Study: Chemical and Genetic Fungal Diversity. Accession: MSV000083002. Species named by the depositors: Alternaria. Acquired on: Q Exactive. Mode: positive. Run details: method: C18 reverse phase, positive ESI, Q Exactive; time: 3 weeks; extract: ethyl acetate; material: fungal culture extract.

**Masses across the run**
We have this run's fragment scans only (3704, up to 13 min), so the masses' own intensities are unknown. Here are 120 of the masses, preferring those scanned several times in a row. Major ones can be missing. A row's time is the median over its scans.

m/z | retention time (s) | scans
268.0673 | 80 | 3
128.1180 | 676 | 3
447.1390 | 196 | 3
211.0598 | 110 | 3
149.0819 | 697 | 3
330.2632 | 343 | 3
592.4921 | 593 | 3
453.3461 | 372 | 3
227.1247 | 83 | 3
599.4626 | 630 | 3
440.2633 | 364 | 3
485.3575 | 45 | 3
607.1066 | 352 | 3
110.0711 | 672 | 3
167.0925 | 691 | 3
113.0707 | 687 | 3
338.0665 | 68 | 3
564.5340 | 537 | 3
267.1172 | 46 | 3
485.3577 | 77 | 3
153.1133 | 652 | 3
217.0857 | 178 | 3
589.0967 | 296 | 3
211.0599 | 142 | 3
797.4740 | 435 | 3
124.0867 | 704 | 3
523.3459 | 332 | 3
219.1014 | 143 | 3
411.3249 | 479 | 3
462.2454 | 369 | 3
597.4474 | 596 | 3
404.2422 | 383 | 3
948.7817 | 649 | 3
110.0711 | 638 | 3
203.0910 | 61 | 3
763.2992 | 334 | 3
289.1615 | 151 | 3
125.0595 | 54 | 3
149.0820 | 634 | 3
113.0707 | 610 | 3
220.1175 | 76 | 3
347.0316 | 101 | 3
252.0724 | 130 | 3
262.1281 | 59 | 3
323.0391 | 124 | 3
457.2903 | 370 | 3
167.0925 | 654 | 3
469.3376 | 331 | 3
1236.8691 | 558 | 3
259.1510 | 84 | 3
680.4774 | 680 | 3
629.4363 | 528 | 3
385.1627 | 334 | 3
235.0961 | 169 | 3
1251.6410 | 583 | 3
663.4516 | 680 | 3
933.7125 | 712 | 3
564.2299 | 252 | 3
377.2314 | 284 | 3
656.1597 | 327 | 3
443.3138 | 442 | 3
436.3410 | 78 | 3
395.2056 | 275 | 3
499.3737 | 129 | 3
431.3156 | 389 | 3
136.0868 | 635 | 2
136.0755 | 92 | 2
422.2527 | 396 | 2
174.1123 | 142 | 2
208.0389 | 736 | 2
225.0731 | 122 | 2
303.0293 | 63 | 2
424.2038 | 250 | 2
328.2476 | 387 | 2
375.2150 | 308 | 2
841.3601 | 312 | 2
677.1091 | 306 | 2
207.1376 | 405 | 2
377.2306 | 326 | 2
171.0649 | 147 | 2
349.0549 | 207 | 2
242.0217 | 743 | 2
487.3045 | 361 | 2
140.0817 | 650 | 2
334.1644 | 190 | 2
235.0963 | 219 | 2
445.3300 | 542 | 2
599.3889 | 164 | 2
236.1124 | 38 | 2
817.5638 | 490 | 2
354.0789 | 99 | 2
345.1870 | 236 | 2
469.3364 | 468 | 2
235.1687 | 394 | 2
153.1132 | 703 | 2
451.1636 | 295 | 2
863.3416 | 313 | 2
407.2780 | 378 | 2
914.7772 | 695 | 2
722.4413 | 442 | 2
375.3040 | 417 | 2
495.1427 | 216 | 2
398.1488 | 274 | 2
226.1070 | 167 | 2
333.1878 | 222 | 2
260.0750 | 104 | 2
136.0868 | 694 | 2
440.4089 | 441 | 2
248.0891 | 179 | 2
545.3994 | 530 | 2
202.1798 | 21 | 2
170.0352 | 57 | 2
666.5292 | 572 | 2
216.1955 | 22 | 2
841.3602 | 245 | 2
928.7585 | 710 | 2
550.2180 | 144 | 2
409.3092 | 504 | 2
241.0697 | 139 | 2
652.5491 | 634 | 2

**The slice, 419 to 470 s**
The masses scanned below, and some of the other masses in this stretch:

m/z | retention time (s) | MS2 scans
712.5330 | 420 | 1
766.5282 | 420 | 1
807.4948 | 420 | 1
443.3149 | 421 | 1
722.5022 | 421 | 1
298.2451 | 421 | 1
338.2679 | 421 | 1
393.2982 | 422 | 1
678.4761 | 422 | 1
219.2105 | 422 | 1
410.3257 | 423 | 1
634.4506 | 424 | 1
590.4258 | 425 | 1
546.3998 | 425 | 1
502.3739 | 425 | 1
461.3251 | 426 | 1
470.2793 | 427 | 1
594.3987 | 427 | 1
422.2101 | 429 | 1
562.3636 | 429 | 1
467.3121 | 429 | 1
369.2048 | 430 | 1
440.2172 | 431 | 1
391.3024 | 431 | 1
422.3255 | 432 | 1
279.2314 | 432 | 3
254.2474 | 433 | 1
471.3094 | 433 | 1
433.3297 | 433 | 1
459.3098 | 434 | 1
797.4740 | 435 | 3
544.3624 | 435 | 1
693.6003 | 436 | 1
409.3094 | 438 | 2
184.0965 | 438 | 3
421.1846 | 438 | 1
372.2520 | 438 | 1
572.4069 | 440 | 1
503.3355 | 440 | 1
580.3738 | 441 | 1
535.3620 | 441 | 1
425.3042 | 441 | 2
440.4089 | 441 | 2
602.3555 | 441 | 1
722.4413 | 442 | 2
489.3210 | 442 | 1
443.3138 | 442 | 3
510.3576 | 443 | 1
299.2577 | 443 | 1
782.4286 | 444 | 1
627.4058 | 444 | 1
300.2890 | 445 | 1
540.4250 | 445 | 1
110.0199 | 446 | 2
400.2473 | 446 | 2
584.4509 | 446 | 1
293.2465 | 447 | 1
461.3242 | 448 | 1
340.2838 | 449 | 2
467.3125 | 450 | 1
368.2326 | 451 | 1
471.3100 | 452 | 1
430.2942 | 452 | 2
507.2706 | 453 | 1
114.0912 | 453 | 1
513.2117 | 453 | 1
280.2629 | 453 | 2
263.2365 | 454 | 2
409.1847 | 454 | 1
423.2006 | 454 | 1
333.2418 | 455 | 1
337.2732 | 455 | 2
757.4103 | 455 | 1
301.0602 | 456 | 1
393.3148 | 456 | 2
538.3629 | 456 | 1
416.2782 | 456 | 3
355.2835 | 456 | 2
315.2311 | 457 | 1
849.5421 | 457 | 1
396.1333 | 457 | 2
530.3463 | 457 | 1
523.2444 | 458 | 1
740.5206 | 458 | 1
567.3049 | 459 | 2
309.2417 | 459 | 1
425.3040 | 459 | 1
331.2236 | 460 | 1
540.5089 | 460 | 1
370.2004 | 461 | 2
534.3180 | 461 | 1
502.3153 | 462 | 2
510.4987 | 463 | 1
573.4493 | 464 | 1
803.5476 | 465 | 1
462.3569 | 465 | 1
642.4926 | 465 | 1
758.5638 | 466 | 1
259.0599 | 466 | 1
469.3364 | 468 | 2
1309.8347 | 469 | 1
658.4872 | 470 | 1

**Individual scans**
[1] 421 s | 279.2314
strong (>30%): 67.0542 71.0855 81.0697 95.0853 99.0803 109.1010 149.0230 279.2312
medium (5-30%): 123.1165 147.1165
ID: Ion formula C18H31O2+; adduct and structure open.
Peak formulas, by exact mass:
  67.0542 C5H7+
  71.0855 C5H11+
  81.0697 C6H9+
  95.0853 C7H11+
  99.0803 C6H11O+
  109.1010 C8H13+
  123.1165 C9H15+
  147.1165 C11H15+
  279.2312 precursor

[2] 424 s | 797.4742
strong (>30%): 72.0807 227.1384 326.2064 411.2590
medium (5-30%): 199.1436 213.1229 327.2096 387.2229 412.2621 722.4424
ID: Fragments with one fitting formula: 72.0807 C4H10N+.

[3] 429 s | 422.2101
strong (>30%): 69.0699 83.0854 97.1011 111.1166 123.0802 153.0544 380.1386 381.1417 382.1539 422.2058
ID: Fragments with one fitting formula: 153.0544 C8H9O3+, 123.0802 C8H11O+, 111.1166 C8H15+, 97.1011 C7H13+, 83.0854 C6H11+, 69.0699 C5H9+.

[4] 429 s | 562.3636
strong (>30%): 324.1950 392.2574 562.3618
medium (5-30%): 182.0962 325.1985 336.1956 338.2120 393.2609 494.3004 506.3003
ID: Formula candidates: C34H48N3O4+ 0.23. Neutral losses: C4H8 to 506.3003, C5H8 to 494.3004.

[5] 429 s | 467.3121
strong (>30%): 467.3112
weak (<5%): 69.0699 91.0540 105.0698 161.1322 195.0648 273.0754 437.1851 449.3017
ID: A weak lead: LPA 20:0, C23H47O7P, [M+H]+. This scan alone may not settle the call.
Peak formulas, by exact mass:
  69.0699 C5H9+
  91.0540 C7H7+
  105.0698 C8H9+
  161.1322 C12H17+
  195.0648 C10H11O4+
  449.3017 C23H46O6P+ loss of H2O
  467.3112 precursor

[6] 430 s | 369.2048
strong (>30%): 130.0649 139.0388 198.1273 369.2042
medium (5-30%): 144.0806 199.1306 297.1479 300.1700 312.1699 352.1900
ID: Ion formula C23H29O4+; adduct and structure open. This scan alone may not settle the call. Much of the strong signal is not assigned to this ion.

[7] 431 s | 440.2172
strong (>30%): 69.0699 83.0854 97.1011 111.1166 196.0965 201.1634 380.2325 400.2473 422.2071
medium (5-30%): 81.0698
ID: Best formula C24H29N3O5 as [M+H]+; not identified further.
Peak formulas, by exact mass:
  69.0699 C5H9+
  81.0698 C6H9+
  83.0854 C6H11+
  97.1011 C7H13+
  111.1166 C8H15+
  196.0965 C10H14NO3+
  201.1634 C15H21+
  422.2071 C24H28N3O4+ loss of H2O

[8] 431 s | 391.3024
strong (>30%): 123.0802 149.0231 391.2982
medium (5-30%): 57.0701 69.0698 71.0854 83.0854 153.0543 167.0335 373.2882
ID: Fragments with one fitting formula: 153.0543 C8H9O3+, 123.0802 C8H11O+, 83.0854 C6H11+, 71.0854 C5H11+, 69.0698 C5H9+, 57.0701 C4H9+.

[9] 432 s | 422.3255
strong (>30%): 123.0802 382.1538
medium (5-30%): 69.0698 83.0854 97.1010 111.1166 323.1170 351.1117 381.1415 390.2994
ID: Ion formula probably C25H44NO4+.
Peak formulas, by exact mass:
  69.0698 C5H9+
  83.0854 C6H11+
  97.1010 C7H13+
  111.1166 C8H15+
  123.0802 C8H11O+
  390.2994 C24H40NO3+ loss of CH4O

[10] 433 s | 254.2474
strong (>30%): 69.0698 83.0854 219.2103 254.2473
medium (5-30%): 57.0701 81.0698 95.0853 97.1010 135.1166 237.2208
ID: Likely formula C16H31NO ([M+H]+, ion C16H32NO+).
Peak formulas, by exact mass:
  57.0701 C4H9+
  69.0698 C5H9+
  81.0698 C6H9+
  83.0854 C6H11+
  95.0853 C7H11+
  97.1010 C7H13+
  135.1166 C10H15+
  219.2103 C16H27+ loss of H2O + NH3
  237.2208 C16H29O+ loss of NH3
  254.2473 precursor

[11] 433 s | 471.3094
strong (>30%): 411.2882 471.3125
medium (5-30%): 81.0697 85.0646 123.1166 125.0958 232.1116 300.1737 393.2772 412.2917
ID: Ion formula probably C29H43O5+.
Peak formulas, by exact mass:
  81.0697 C6H9+
  85.0646 C5H9O+
  123.1166 C9H15+
  125.0958 C8H13O+
  393.2772 C27H37O2+ loss of C2H6O3
  411.2882 C27H39O3+ loss of C2H4O2
  471.3125 precursor

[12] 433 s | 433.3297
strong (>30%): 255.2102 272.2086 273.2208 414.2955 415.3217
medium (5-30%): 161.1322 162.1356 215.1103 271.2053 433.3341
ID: Likely formula C27H44O4 ([M+H]+, ion C27H45O4+). This scan alone may not settle the call.
Peak formulas, by exact mass:
  161.1322 C12H17+
  255.2102 C19H27+
  271.2053 C19H27O+
  273.2208 C19H29O+
  433.3341 precursor

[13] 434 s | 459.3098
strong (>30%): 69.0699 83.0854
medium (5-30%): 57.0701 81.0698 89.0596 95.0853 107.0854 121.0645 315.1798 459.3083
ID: Likely formula C28H42O5 ([M+H]+, ion C28H43O5+).
Peak formulas, by exact mass:
  57.0701 C4H9+
  69.0699 C5H9+
  81.0698 C6H9+
  83.0854 C6H11+
  95.0853 C7H11+
  107.0854 C8H11+
  121.0645 C8H9O+
  459.3083 precursor
Ranked candidates for C28H42O5 [M+H]+:
  Chaxine B, CC(C)C(C)C=CC(C)C1CCC2C(=CC(=O)OC3(C)CCC(O)CC3=O)C(=O)CCC21C (9%)
  CC(C)C(C)C=CC(C)C1CCC2C34CCC5C6OOC6CCC5(C)C3C(OO4)C(=O)C12C (6%)
  something else (85%)

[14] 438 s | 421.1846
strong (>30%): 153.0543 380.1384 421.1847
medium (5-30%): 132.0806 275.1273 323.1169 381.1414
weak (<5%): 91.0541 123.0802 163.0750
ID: Likely formula C22H28O8 ([M+H]+, ion C22H29O8+). Much of the strong signal is not assigned to this ion.

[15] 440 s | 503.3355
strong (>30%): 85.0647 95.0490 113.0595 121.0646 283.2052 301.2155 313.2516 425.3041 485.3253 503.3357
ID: Ion formula C30H47O6+; adduct and structure open.
Peak formulas, by exact mass:
  85.0647 C5H9O+
  95.0490 C6H7O+
  113.0595 C6H9O2+
  121.0646 C8H9O+
  283.2052 C20H27O+
  301.2155 C20H29O2+
  313.2516 C22H33O+
  425.3041 C28H41O3+ loss of C2H6O3
  485.3253 C30H45O5+ loss of H2O
  503.3357 precursor

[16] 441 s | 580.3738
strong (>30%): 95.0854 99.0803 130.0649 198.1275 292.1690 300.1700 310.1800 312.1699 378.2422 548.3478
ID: Formula candidates: C34H50N3O5+ 0.27. Neutral losses: CH4O to 548.3478. Fragments with one fitting formula: 130.0649 C9H8N+, 99.0803 C6H11O+, 95.0854 C7H11+. Possible markers: 130.0649 (indole methylene).

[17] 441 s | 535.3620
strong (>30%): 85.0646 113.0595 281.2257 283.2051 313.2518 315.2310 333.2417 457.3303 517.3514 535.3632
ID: Ion formula C31H51O7+; adduct and structure open.
Peak formulas, by exact mass:
  85.0646 C5H9O+
  113.0595 C6H9O2+
  281.2257 C21H29+
  283.2051 C20H27O+
  313.2518 C22H33O+
  315.2310 C21H31O2+
  333.2417 C21H33O3+
  457.3303 C29H45O4+ loss of C2H6O3
  517.3514 C31H49O6+ loss of H2O
  535.3632 precursor

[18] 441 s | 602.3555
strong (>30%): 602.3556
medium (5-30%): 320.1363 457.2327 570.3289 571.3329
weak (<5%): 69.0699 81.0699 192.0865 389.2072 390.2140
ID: Neutral losses: CH4O to 570.3289. Fragments with one fitting formula: 81.0699 C6H9+, 69.0699 C5H9+.

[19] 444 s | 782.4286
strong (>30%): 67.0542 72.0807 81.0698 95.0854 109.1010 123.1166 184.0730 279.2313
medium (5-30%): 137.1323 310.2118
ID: Fragments with one fitting formula: 137.1323 C10H17+, 123.1166 C9H15+, 109.1010 C8H13+, 95.0854 C7H11+, 81.0698 C6H9+, 72.0807 C4H10N+, 67.0542 C5H7+.

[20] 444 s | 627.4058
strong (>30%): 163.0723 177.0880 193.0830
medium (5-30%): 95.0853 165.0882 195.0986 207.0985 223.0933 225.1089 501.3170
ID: Fragments with one fitting formula: 95.0853 C7H11+.

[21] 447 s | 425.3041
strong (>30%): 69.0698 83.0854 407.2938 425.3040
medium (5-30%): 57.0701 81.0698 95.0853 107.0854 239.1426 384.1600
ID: Ion formula C28H41O3+; adduct and structure open.
Peak formulas, by exact mass:
  57.0701 C4H9+
  69.0698 C5H9+
  81.0698 C6H9+
  83.0854 C6H11+
  95.0853 C7H11+
  107.0854 C8H11+
  239.1426 C17H19O+
  407.2938 C28H39O2+ loss of H2O
  425.3040 precursor

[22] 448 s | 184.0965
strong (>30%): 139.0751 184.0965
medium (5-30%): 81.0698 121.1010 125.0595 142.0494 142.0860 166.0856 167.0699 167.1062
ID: Ion formula C9H14NO3+; adduct and structure open.
Peak formulas, by exact mass:
  81.0698 C6H9+
  125.0595 C7H9O2+ loss of C2H5NO
  139.0751 C8H11O2+ loss of CH3NO
  142.0494 C6H8NO3+ loss of C3H6
  142.0860 C7H12NO2+ loss of C2H2O
  166.0856 C9H12NO2+ loss of H2O
  167.0699 C9H11O3+ loss of NH3
  184.0965 precursor

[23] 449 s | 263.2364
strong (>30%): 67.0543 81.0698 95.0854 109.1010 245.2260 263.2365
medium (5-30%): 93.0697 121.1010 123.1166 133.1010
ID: Ion formula C18H31O+; adduct and structure open.
Peak formulas, by exact mass:
  67.0543 C5H7+
  81.0698 C6H9+
  93.0697 C7H9+
  95.0854 C7H11+
  109.1010 C8H13+
  121.1010 C9H13+
  123.1166 C9H15+
  133.1010 C10H13+
  245.2260 C18H29+ loss of H2O
  263.2365 precursor

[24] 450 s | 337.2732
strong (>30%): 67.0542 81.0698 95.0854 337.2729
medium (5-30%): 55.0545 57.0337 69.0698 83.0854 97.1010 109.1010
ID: Ion formula C21H37O3+; adduct and structure open.
Peak formulas, by exact mass:
  55.0545 C4H7+
  57.0337 C3H5O+
  67.0542 C5H7+
  69.0698 C5H9+
  81.0698 C6H9+
  83.0854 C6H11+
  95.0854 C7H11+
  97.1010 C7H13+
  109.1010 C8H13+
  337.2729 precursor

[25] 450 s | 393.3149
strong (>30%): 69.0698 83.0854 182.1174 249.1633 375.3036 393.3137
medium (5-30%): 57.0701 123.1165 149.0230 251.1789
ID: Ion formula C28H41O+; adduct and structure open.
Peak formulas, by exact mass:
  57.0701 C4H9+
  69.0698 C5H9+
  83.0854 C6H11+
  123.1165 C9H15+
  249.1633 C19H21+
  251.1789 C19H23+
  375.3036 C28H39+ loss of H2O
  393.3137 precursor

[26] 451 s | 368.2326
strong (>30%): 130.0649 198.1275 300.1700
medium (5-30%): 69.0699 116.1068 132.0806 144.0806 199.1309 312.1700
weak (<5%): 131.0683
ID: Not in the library, but it fragments like Tryprostatin B (CC(C)=CCc1[nH]c2ccccc2c1CC1NC(=O)C2CCCN2C1=O) offset by +16.0313 = +CH4. Formula C22H29N3O2, [M+H]+. The formula is firmer than the structure.
Peak formulas, by exact mass:
  69.0699 C5H9+
  130.0649 C9H8N+
  198.1275 C14H16N+
  300.1700 C17H22N3O2+ loss of C5H8
  312.1700 C18H22N3O2+ loss of C4H8

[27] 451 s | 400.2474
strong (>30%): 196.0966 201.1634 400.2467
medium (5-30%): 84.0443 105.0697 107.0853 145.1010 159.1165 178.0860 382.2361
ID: [M+H]+, C24H33NO4, CC=CC=CC1C=CC2CC(C)CCC2C1(C)C(O)=C1C(=O)C(C(C)O)N=C1O, Altersetin [level 2] Ambiguous: CC=CC=CC1C=CC2CC(C)CCC2C1(C)C(=O)c1c(O)[nH]c(C(C)O)c1O fits too.
Peak formulas, by exact mass:
  84.0443 C4H6NO+
  105.0697 C8H9+
  107.0853 C8H11+
  145.1010 C11H13+
  159.1165 C12H15+
  178.0860 C10H12NO2+
  196.0966 C10H14NO3+
  201.1634 C15H21+
  382.2361 C24H32NO3+ loss of H2O
  400.2467 precursor

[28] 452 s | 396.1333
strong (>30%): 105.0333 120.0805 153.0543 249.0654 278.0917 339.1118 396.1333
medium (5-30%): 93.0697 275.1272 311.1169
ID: [M+H]+ of C24H17N3O3. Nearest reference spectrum 6'-methyl-3-phenylspiro[oxirane-2,7'-quinazolino[3,2-a][1,4]benzodiazepine]-5',13'-dione, CN1C(=O)c2ccccc2-n2c(nc3ccccc3c2=O)C12OC2c1ccccc1; the fit is partial, so an isomer is as likely.
Peak formulas, by exact mass:
  105.0333 C7H5O+
  120.0805 C8H10N+
  249.0654 C15H9N2O2+
  278.0917 C16H12N3O2+
  311.1169 C21H15N2O+ loss of C3H3NO2
  339.1118 C22H15N2O2+ loss of C2H3NO
  396.1333 precursor

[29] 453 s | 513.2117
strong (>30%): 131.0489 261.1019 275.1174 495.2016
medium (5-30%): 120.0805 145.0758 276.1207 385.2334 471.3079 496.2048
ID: Likely formula C29H28N4O5 ([M+H]+, ion C29H29N4O5+).
Peak formulas, by exact mass:
  120.0805 C8H10N+
  131.0489 C9H7O+
  145.0758 C9H9N2+
  261.1019 C17H13N2O+
  275.1174 C18H15N2O+
  495.2016 C29H27N4O4+ loss of H2O

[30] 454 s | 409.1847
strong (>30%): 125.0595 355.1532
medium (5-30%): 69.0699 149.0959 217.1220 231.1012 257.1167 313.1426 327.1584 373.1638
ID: Likely formula C21H28O8 ([M+H]+, ion C21H29O8+).
Peak formulas, by exact mass:
  69.0699 C5H9+
  125.0595 C7H9O2+
  149.0959 C10H13O+
  217.1220 C14H17O2+
  231.1012 C14H15O3+
  257.1167 C16H17O3+
  313.1426 C19H21O4+
  327.1584 C20H23O4+
  355.1532 C21H23O5+ loss of 3 H2O
  373.1638 C21H25O6+ loss of 2 H2O

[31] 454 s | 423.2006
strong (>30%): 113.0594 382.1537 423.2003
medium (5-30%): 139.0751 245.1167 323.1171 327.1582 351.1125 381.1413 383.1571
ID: Likely formula C22H30O8 ([M+H]+, ion C22H31O8+).

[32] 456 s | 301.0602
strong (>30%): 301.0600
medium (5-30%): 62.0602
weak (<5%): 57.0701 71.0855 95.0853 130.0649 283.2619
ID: Formula candidates: C10H13N4O5S+ 0.19. Fragments with one fitting formula: 130.0649 C9H8N+, 71.0855 C5H11+, 62.0602 C2H8NO+, 57.0701 C4H9+. Possible markers: 130.0649 (indole methylene).

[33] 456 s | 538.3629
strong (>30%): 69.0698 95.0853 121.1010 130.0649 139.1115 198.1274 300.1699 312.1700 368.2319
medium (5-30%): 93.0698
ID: Ion formula probably C32H48N3O4+.
Peak formulas, by exact mass:
  69.0698 C5H9+
  93.0698 C7H9+
  95.0853 C7H11+
  121.1010 C9H13+
  130.0649 C9H8N+
  139.1115 C9H15O+
  198.1274 C14H16N+
  300.1699 C17H22N3O2+
  312.1700 C18H22N3O2+
  368.2319 C22H30N3O2+

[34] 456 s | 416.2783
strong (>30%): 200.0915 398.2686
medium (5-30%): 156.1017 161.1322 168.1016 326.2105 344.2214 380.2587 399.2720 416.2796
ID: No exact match. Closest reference: a known compound, CCC(C)c1c(O)c(C(=O)C2C3C(C)CC(C)CC3C=CC2C2(C)OC2C)c(O)n1C ([M+H]+ 430.2952), shifted by -14.0157 (-CH2). Ion C25H38NO4+, neutral C25H37NO4. Likely change: one CH2 fewer (demethylated form or lower homolog). The formula is firmer than the structure.
Peak formulas, by exact mass:
  156.1017 C8H14NO2+
  161.1322 C12H17+
  168.1016 C9H14NO2+
  200.0915 C9H14NO4+
  326.2105 C21H28NO2+ loss of C4H10O2
  344.2214 C21H30NO3+ loss of C4H8O
  380.2587 C25H34NO2+ loss of 2 H2O
  398.2686 C25H36NO3+ loss of H2O
  416.2796 precursor

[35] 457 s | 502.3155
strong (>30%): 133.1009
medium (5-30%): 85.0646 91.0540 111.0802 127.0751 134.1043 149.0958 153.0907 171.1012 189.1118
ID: C29H40O6, [M+NH4]+: CCCc1ccc(C2OC(C(O)CO)C3OC(c4ccc(CCC)cc4)OC(CCC)C3O2)cc1 or an isomer (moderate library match).
Peak formulas, by exact mass:
  85.0646 C5H9O+
  91.0540 C7H7+
  133.1009 C10H13+
  149.0958 C10H13O+
  153.0907 C9H13O2+
  171.1012 C9H15O3+
  189.1118 C9H17O4+

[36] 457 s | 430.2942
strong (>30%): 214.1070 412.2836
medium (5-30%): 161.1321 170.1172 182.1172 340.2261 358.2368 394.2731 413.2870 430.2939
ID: C26H39NO4, [M+H]+, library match (level 2). SMILES CCC(C)c1c(O)c(C(=O)C2C3C(C)CC(C)CC3C=CC2C2(C)OC2C)c(O)n1C.
Peak formulas, by exact mass:
  161.1321 C12H17+
  170.1172 C9H16NO2+ from *c1c(O)c(C(C)CC)n(C)c1O
  182.1172 C10H16NO2+
  214.1070 C10H16NO4+
  340.2261 C22H30NO2+ loss of C4H10O2
  358.2368 C22H32NO3+ from *C1C=CC2CC(C)CC(C)C2C1C(=O)c1c(O)c(C(C)CC)n(C)c1O
  394.2731 C26H36NO2+ loss of 2 H2O
  412.2836 C26H38NO3+ loss of H2O
  430.2939 precursor

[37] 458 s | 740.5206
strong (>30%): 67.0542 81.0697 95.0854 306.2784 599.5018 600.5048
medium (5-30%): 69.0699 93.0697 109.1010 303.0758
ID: Lipid: PE 36:4 (C41H74NO8P, [M+H]+).
Peak formulas, by exact mass:
  67.0542 C5H7+
  69.0699 C5H9+
  81.0697 C6H9+
  93.0697 C7H9+
  95.0854 C7H11+
  109.1010 C8H13+
  306.2784 C20H36NO+
  599.5018 C39H67O4+

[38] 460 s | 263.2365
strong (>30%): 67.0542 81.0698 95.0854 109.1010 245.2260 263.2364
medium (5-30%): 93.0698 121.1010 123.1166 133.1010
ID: Ion formula C18H31O+; adduct and structure open. Possibly formed in the source.
Peak formulas, by exact mass:
  67.0542 C5H7+
  81.0698 C6H9+
  93.0698 C7H9+
  95.0854 C7H11+
  109.1010 C8H13+
  121.1010 C9H13+
  123.1166 C9H15+
  133.1010 C10H13+
  245.2260 C18H29+ loss of H2O
  263.2364 precursor

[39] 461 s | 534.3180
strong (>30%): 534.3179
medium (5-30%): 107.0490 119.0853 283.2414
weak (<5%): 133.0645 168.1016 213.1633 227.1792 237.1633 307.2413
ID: Formula candidates: C26H49NO8P+ 0.73. If right, neutral C26H48NO8P, [M+H]+. If C26H49NO8P+: fragment formulas: 307.2413 C23H31+, 283.2414 C21H31+, 237.1633 C18H21+, 227.1792 C17H23+, 213.1633 C16H21+, 168.1016 C9H14NO2+, 133.0645 C9H9O+, 119.0853 C9H11+, 107.0490 C7H7O+.

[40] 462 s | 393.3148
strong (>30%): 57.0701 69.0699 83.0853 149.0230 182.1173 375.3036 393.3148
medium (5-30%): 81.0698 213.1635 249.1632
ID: Ion formula C28H41O+; adduct and structure open. Likely class: Steroids and steroid derivatives.
Peak formulas, by exact mass:
  57.0701 C4H9+
  69.0699 C5H9+
  81.0698 C6H9+
  83.0853 C6H11+
  213.1635 C16H21+
  249.1632 C19H21+
  375.3036 C28H39+ loss of H2O
  393.3148 precursor

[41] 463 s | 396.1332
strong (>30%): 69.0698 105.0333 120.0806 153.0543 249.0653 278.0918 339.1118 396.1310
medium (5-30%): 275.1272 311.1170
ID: [M+H]+ of C24H17N3O3. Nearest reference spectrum 6'-methyl-3-phenylspiro[oxirane-2,7'-quinazolino[3,2-a][1,4]benzodiazepine]-5',13'-dione, CN1C(=O)c2ccccc2-n2c(nc3ccccc3c2=O)C12OC2c1ccccc1; the fit is partial, so an isomer is as likely.
Peak formulas, by exact mass:
  105.0333 C7H5O+
  120.0806 C8H10N+
  249.0653 C15H9N2O2+
  278.0918 C16H12N3O2+
  311.1170 C21H15N2O+ loss of C3H3NO2
  339.1118 C22H15N2O2+ loss of C2H3NO
  396.1310 precursor

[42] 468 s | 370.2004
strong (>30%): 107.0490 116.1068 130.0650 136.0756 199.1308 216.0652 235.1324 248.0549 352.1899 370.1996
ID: Ion formula C22H28NO4+; adduct and structure open.
Peak formulas, by exact mass:
  107.0490 C7H7O+
  116.1068 C6H14NO+
  130.0650 C9H8N+
  136.0756 C8H10NO+
  216.0652 C12H10NO3+
  235.1324 C14H19O3+
  352.1899 C22H26NO3+ loss of H2O
  370.1996 precursor

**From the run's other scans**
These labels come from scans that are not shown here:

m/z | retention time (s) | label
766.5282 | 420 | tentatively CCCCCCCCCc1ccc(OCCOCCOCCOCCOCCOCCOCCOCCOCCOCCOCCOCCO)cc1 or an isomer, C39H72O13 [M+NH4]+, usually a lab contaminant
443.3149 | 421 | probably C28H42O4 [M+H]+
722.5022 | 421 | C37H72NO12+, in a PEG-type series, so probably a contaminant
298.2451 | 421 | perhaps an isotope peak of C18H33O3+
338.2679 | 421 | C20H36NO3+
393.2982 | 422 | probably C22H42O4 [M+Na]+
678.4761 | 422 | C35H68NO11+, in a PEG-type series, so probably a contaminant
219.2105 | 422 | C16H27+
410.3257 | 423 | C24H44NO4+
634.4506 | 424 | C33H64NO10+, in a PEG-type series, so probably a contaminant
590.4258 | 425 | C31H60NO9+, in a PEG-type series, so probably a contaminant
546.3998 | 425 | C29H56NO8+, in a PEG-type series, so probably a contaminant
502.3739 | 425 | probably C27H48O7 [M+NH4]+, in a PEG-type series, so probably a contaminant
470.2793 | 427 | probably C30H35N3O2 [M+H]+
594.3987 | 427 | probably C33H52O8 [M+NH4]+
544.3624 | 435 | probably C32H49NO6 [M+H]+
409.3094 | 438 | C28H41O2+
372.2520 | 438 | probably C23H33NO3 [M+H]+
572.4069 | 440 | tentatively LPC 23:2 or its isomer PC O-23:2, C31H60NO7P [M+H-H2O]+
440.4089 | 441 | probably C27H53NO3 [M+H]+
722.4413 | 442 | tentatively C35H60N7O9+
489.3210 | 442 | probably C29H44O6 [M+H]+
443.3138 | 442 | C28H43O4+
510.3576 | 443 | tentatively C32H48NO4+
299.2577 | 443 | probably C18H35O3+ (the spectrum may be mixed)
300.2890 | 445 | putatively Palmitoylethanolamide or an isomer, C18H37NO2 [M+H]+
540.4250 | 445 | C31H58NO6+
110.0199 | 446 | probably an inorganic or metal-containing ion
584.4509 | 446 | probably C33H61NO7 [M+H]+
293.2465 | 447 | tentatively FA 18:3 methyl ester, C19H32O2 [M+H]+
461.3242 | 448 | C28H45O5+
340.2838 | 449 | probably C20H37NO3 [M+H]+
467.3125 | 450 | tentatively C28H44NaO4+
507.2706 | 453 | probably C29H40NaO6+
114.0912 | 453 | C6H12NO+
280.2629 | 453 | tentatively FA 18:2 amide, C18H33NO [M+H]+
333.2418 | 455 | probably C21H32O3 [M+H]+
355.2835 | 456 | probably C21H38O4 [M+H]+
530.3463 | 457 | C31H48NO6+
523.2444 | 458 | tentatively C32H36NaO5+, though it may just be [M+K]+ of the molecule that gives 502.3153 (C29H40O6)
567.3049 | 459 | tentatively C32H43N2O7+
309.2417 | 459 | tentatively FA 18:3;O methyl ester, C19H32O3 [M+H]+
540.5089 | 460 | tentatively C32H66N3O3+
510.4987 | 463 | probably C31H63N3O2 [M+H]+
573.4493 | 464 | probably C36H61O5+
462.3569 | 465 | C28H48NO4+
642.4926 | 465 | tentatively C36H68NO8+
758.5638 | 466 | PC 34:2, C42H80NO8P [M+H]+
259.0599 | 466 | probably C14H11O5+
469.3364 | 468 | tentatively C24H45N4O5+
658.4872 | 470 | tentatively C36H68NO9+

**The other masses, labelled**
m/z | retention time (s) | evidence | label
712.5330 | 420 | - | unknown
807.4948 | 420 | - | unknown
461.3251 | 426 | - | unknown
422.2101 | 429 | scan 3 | unknown
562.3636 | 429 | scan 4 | unknown
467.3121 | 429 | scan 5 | tentatively LPA 20:0, C23H47O7P [M+H]+
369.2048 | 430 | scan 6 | probably C23H29O4+ (the spectrum may be mixed)
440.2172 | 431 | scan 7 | probably C24H29N3O5 [M+H]+
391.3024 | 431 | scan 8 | unknown
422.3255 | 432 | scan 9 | tentatively C25H44NO4+
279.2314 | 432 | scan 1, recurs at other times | C18H31O2+ (perhaps background, or a peak's tail)
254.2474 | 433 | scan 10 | probably C16H31NO [M+H]+
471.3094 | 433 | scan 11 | tentatively C29H43O5+
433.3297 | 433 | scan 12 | probably C27H44O4 [M+H]+
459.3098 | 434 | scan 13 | probably C28H42O5 [M+H]+
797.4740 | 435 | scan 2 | unknown
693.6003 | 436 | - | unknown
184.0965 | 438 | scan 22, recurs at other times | C9H14NO3+ (perhaps background, or a peak's tail)
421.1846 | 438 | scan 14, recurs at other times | probably C22H28O8 [M+H]+ (the spectrum may be mixed) (perhaps background, or a peak's tail)
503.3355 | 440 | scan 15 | C30H47O6+
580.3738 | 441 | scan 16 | unknown
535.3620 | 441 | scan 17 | C31H51O7+
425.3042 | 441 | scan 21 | C28H41O3+
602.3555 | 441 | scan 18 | unknown
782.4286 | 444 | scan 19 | unknown
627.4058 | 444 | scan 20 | unknown
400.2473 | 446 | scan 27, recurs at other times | putatively Altersetin or an isomer, C24H33NO4 [M+H]+ (perhaps background, or a peak's tail)
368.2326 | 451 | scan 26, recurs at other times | probably C22H29N3O2 [M+H]+ (perhaps background, or a peak's tail)
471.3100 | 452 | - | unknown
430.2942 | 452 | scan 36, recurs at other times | putatively CCC(C)c1c(O)c(C(=O)C2C3C(C)CC(C)CC3C=CC2C2(C)OC2C)c(O)n1C, C26H39NO4 [M+H]+ (perhaps background, or a peak's tail)
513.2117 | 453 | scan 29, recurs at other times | probably C29H28N4O5 [M+H]+ (perhaps background, or a peak's tail)
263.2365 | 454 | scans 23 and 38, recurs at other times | C18H31O+ (perhaps background, or a peak's tail)
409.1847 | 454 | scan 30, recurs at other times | probably C21H28O8 [M+H]+ (perhaps background, or a peak's tail)
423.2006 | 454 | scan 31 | probably C22H30O8 [M+H]+
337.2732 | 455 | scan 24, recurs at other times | C21H37O3+ (perhaps background, or a peak's tail)
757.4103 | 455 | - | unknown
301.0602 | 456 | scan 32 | unknown
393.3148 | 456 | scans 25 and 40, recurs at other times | C28H41O+ (perhaps background, or a peak's tail)
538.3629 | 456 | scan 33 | tentatively C32H48N3O4+
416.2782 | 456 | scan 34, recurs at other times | probably C25H37NO4 [M+H]+ (perhaps background, or a peak's tail)
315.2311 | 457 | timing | probably [M+H-H2O]+ of the molecule that gives 333.2418 (C21H32O3)
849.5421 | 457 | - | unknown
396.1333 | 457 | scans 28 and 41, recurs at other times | tentatively 6'-methyl-3-phenylspiro[oxirane-2,7'-quinazolino[3,2-a][1,4]benzodiazepine]-5',13'-dione or an isomer, C24H17N3O3 [M+H]+ (perhaps background, or a peak's tail)
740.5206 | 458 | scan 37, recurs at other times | PE 36:4, C41H74NO8P [M+H]+ (perhaps background, or a peak's tail)
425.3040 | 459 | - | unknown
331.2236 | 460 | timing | probably [M+Na]+ of the molecule that gives 309.2417 (tentatively FA 18:3;O methyl ester)
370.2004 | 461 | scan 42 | C22H28NO4+
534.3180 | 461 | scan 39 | unknown
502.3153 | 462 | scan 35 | tentatively CCCc1ccc(C2OC(C(O)CO)C3OC(c4ccc(CCC)cc4)OC(CCC)C3O2)cc1 or an isomer, C29H40O6 [M+NH4]+
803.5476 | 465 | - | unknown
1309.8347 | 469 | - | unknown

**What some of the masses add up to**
- At 455 s, 2 masses probably come from one molecule, C21H32O3: 333.2418 [M+H]+ and 315.2311 [M+H-H2O]+.
- At 459 s, 2 masses probably come from one molecule, tentatively FA 18:3;O methyl ester (C19H32O3): 309.2417 [M+H]+ and 331.2236 [M+Na]+.